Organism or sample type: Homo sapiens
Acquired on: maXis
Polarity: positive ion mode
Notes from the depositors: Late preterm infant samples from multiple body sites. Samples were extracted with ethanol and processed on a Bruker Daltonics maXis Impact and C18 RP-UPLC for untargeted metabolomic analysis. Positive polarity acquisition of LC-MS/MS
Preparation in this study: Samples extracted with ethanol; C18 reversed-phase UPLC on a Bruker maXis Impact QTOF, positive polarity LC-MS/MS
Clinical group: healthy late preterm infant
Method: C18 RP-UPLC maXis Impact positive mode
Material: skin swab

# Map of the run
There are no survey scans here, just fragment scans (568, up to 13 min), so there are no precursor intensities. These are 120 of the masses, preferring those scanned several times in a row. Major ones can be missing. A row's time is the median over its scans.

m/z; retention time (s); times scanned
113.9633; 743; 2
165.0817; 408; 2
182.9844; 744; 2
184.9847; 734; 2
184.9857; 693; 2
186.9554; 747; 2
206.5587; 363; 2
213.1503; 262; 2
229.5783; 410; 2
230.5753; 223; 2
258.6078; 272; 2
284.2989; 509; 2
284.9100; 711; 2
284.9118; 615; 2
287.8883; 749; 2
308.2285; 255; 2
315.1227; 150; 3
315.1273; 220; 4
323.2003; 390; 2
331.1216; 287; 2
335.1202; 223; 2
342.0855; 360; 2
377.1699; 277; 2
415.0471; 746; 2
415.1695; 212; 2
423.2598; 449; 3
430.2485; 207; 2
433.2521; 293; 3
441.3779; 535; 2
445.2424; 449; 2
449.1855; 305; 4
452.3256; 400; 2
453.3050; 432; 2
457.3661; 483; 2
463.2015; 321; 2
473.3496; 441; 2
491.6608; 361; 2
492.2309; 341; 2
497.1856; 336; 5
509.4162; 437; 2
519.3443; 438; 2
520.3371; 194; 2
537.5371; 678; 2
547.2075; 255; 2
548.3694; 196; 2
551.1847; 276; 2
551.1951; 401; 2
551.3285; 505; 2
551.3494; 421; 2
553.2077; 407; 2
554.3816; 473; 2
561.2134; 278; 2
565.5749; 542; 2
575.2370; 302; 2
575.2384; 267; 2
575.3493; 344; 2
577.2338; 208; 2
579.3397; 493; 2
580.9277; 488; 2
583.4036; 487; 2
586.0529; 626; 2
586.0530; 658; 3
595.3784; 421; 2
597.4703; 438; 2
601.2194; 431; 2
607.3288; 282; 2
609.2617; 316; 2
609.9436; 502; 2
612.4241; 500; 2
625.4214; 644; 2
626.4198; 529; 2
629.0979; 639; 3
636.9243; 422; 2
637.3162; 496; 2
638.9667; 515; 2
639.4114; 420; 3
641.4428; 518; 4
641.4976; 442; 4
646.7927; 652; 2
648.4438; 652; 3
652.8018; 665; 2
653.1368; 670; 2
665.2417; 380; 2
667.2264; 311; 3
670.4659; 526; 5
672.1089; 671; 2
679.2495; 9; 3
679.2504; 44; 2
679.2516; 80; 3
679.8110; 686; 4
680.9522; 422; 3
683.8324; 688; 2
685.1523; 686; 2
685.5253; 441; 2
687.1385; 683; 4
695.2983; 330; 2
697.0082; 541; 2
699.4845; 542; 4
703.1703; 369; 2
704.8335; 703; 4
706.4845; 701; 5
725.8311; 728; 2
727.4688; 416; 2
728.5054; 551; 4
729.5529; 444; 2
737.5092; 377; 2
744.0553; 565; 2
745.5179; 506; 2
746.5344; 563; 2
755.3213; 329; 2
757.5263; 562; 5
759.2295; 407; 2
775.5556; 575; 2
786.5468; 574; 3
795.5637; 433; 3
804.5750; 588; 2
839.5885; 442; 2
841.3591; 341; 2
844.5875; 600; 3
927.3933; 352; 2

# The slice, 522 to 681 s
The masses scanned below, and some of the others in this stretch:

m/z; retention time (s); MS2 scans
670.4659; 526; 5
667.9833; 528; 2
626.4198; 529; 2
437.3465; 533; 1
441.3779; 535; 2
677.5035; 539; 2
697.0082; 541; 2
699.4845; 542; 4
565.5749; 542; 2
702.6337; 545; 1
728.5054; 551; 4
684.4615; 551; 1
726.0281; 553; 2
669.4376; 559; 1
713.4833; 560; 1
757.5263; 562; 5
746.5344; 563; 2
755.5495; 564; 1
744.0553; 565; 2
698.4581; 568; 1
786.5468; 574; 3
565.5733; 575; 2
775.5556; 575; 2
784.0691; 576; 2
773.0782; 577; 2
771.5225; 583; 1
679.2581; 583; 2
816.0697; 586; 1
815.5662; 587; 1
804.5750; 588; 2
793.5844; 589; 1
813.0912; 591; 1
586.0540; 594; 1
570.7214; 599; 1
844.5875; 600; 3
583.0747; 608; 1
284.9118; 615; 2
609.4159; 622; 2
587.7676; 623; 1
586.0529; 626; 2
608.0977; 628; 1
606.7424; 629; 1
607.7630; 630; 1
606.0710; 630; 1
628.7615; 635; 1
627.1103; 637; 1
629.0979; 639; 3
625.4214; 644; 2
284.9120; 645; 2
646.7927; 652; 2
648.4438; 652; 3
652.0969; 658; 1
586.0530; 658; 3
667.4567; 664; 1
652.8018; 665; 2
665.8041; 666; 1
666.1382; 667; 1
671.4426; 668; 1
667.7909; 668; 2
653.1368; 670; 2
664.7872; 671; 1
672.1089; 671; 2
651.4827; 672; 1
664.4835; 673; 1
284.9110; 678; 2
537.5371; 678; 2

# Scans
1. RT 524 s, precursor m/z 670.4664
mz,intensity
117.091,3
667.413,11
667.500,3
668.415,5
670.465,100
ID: Ion formula probably C38H65NNaO7+. This ion alone may not settle the call.

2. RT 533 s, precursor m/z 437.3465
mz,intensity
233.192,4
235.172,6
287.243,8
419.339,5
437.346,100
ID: Composition C30H45O2+; not identified further. A better scan would help confirm this.

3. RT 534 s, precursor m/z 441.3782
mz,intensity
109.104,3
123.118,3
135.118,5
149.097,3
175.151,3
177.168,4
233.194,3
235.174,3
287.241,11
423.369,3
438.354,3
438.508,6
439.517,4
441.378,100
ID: Composition C30H49O2+; not identified further. A better scan would help confirm this.

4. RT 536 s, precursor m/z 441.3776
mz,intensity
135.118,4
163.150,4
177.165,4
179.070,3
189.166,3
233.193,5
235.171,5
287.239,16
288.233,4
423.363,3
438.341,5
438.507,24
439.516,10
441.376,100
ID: Composition C30H49O2+; not identified further. A better scan would help confirm this.

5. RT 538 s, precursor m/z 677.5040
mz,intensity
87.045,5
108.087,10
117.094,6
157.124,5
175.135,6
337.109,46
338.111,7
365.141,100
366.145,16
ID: Ion formula probably C37H70N2NaO7+. A better scan would help confirm this.

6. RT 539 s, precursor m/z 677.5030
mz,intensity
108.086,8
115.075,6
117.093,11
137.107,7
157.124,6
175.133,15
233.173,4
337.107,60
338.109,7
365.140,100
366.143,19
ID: Ion formula probably C37H70N2NaO7+. A better scan would help confirm this.

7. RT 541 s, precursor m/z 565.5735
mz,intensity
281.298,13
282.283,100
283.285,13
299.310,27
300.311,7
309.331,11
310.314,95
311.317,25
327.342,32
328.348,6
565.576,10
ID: [M+H]+ of C36H72N2O2; a weak lead is N-[2-(hexadecanoylamino)ethyl]octadecanamide, CCCCCCCCCCCCCCCCCC(=O)NCCNC(=O)CCCCCCCCCCCCCCC or something close to it. A better scan would help confirm this.
Peak assignments: 310.314: C20H40NO+ | 282.283: C18H36NO+ | 281.298: C18H37N2+

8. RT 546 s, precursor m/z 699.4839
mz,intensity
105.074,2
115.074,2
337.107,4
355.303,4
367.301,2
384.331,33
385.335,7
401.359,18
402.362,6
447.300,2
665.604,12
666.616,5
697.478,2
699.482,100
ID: Tentatively the lipid PC 30:4 (C38H68NO8P, [M+H]+). The selected precursor is its M+1 isotope peak.

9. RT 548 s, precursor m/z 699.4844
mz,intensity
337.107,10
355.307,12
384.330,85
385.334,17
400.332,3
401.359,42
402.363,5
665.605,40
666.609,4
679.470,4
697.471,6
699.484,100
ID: Tentatively the lipid PC 30:4 (C38H68NO8P, [M+H]+). The selected precursor is its M+1 isotope peak.

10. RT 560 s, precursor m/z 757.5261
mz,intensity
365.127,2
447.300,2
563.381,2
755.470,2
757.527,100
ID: Ion formula probably C42H75N2NaO6P+. This ion alone may not settle the call.

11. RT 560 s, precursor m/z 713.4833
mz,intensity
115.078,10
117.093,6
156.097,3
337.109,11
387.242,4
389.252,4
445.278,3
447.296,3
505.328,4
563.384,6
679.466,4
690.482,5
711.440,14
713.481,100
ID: Unknown.

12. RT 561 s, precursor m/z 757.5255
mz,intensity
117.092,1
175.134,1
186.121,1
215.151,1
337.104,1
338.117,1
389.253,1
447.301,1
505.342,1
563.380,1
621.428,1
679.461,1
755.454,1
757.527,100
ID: Ion formula probably C42H75N2NaO6P+. This ion alone may not settle the call.
Peak assignments: 757.527: C42H75N2NaO6P+ (precursor) | 215.151: C12H20N2Na+ | 175.134: C9H19O3+ | 117.092: C6H13O2+

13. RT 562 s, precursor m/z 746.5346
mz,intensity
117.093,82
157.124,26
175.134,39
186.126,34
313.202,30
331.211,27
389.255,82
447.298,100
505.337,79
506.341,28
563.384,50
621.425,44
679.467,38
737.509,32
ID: Low-mass fragments fit 117.093 C6H13O2+.

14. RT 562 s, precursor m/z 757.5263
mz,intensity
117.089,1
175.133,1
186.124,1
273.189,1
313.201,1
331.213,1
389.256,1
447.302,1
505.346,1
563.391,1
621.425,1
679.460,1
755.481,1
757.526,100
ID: Ion formula probably C42H75N2NaO6P+. This ion alone may not settle the call.
Peak assignments: 757.526: C42H75N2NaO6P+ (precursor) | 186.124: C11H17NNa+ | 175.133: C9H19O3+ | 117.089: C6H13O2+

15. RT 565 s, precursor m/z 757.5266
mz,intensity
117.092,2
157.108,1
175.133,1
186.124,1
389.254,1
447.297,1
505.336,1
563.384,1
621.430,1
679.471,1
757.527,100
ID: Ion formula probably C42H75N2NaO6P+. This ion alone may not settle the call.
Peak assignments: 757.527: C42H75N2NaO6P+ (precursor) | 186.124: C11H17NNa+ | 175.133: C9H19O3+ | 117.092: C6H13O2+

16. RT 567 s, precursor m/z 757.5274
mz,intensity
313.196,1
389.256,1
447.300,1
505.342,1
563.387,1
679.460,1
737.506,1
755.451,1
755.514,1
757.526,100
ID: Ion formula probably C42H75N2NaO6P+. This ion alone may not settle the call.

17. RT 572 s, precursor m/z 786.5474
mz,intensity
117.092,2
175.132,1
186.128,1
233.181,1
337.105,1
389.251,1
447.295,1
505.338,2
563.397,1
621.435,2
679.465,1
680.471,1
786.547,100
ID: Ion formula probably C44H78NNaO7P+. This ion alone may not settle the call.
Peak assignments: 786.547: C44H78NNaO7P+ (precursor) | 175.132: C9H19O3+ | 117.092: C6H13O2+

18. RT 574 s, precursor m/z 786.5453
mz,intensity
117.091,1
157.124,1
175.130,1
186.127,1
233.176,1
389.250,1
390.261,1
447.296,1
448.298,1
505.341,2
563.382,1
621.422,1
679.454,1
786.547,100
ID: Probably PC O-36:6, C44H78NO7P, as [M+Na]+. This ion alone may not settle the call.
Peak assignments: 786.547: C44H78NNaO7P+ (precursor) | 621.422: C34H63NaO6P+ (loss of C10H15NO) | 233.176: C12H25O4+ | 157.124: C9H17O2+ | 117.091: C6H13O2+

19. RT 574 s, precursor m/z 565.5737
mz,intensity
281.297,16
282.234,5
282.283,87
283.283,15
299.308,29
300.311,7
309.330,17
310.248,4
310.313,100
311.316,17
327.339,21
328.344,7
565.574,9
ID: [M+H]+ of C36H72N2O2; a weak lead is N-[2-(hexadecanoylamino)ethyl]octadecanamide, CCCCCCCCCCCCCCCCCC(=O)NCCNC(=O)CCCCCCCCCCCCCCC or something close to it. A better scan would help confirm this.
Peak assignments: 565.574: C36H73N2O2+ (precursor) | 327.339: C20H43N2O+ | 310.313: C20H40NO+ | 309.330: C20H41N2+ | 299.308: C18H39N2O+ | 282.283: C18H36NO+ | 281.297: C18H37N2+

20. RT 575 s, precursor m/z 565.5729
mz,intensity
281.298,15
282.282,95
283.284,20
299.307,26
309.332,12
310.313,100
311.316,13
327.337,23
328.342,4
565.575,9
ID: [M+H]+ of C36H72N2O2; probably N-[2-(hexadecanoylamino)ethyl]octadecanamide, CCCCCCCCCCCCCCCCCC(=O)NCCNC(=O)CCCCCCCCCCCCCCC or a near isomer.
Peak assignments: 327.337: C20H43N2O+ | 310.313: C20H40NO+ | 299.307: C18H39N2O+ | 282.282: C18H36NO+ | 281.298: C18H37N2+

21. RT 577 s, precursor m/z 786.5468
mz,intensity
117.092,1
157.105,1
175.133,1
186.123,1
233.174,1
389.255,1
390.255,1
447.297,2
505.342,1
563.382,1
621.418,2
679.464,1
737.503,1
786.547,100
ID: Ion formula probably C44H78NNaO7P+. This ion alone may not settle the call.

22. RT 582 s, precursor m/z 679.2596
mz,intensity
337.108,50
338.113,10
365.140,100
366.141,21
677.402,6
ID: Formula candidates: C33H43O15+ 0.38.

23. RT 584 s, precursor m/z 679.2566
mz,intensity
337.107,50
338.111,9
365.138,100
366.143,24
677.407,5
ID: Formula candidates: C33H43O15+ 0.24; C40H39O10+ 0.10.

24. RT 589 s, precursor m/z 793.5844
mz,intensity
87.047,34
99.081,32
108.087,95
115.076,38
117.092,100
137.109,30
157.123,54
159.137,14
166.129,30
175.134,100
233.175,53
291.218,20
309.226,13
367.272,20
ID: Low-mass fragments fit 137.109 C8H13N2+.

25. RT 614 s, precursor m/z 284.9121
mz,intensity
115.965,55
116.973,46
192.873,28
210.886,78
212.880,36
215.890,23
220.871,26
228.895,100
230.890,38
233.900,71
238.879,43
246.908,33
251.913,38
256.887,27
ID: Likely inorganic or metal-containing ion.

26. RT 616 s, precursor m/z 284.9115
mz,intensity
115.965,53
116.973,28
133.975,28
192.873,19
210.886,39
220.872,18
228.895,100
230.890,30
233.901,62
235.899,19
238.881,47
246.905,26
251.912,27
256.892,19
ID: Likely inorganic or metal-containing ion.

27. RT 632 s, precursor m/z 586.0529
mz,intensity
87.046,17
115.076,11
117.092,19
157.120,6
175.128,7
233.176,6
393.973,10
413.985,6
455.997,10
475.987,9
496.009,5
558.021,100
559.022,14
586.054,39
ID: Precursor loses C2H4 to 558.021. Low-mass fragments fit 87.046 C4H7O2+.

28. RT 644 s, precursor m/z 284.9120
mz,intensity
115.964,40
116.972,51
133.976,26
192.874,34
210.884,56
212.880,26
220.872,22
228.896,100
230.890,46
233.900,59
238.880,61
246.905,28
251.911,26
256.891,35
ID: Likely inorganic or metal-containing ion.

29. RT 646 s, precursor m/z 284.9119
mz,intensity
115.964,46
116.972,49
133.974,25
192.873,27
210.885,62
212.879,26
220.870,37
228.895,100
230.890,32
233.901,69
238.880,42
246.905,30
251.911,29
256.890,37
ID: Likely inorganic or metal-containing ion.

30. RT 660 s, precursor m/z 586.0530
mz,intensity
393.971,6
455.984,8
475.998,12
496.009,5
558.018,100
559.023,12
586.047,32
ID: Precursor loses C2H4 to 558.018. Formula candidates: C18H20NO21+ 0.11.

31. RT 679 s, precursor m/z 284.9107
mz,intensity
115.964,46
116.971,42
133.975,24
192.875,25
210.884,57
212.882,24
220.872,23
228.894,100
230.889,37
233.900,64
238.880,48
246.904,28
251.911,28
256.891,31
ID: Likely inorganic or metal-containing ion.

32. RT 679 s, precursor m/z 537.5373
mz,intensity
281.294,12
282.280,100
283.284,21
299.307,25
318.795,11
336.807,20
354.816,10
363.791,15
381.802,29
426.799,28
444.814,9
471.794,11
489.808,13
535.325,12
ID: [M+H]+ of C34H68N2O2; a weak lead is N-[2-(hexadecanoylamino)ethyl]hexadecanamide, CCCCCCCCCCCCCCCC(=O)NCCNC(=O)CCCCCCCCCCCCCCC or something close to it. Much of the strong signal is not assigned to this ion.

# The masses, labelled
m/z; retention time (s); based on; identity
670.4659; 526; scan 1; tentatively C38H65NNaO7+
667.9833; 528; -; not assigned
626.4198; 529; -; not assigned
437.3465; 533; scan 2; probably C30H45O2+
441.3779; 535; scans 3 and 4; probably C30H49O2+
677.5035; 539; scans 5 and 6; tentatively C37H70N2NaO7+
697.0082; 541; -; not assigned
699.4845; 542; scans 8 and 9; perhaps an isotope peak of C38H69NO8P+
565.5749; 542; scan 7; tentatively N-[2-(hexadecanoylamino)ethyl]octadecanamide or an isomer, C36H72N2O2 [M+H]+, usually a lab contaminant
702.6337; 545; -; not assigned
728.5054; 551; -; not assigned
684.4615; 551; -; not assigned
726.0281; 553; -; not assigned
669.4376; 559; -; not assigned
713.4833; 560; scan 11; not assigned
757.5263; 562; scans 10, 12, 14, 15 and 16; tentatively C42H75N2NaO6P+
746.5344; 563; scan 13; not assigned
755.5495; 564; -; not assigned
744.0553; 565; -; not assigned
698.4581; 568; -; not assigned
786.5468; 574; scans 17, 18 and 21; likely PC O-36:6, C44H78NO7P [M+Na]+
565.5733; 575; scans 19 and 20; likely N-[2-(hexadecanoylamino)ethyl]octadecanamide or an isomer, C36H72N2O2 [M+H]+, usually a lab contaminant
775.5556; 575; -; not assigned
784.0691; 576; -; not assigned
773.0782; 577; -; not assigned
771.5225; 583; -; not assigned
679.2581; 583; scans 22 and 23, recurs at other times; not assigned (perhaps background, or a peak's tail)
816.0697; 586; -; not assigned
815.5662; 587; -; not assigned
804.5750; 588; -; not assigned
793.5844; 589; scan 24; not assigned
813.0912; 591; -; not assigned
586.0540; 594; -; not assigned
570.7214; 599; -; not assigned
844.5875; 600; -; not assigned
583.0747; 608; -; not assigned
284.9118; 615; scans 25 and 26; probably an inorganic or metal-containing ion
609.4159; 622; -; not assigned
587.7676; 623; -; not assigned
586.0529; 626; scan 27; not assigned
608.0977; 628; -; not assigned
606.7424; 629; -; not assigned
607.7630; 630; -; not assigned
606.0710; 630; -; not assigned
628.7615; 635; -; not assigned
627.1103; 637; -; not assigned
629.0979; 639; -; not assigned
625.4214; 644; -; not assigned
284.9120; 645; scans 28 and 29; probably an inorganic or metal-containing ion
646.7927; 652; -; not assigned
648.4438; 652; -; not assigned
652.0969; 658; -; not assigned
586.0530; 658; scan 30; not assigned
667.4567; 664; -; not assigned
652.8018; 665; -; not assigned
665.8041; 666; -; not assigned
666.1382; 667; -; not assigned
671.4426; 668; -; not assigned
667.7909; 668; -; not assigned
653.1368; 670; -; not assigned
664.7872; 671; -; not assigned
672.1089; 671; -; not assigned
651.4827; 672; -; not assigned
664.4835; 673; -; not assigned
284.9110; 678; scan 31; probably an inorganic or metal-containing ion
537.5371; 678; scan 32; tentatively N-[2-(hexadecanoylamino)ethyl]hexadecanamide or an isomer, C34H68N2O2 [M+H]+ (the spectrum may be mixed), usually a lab contaminant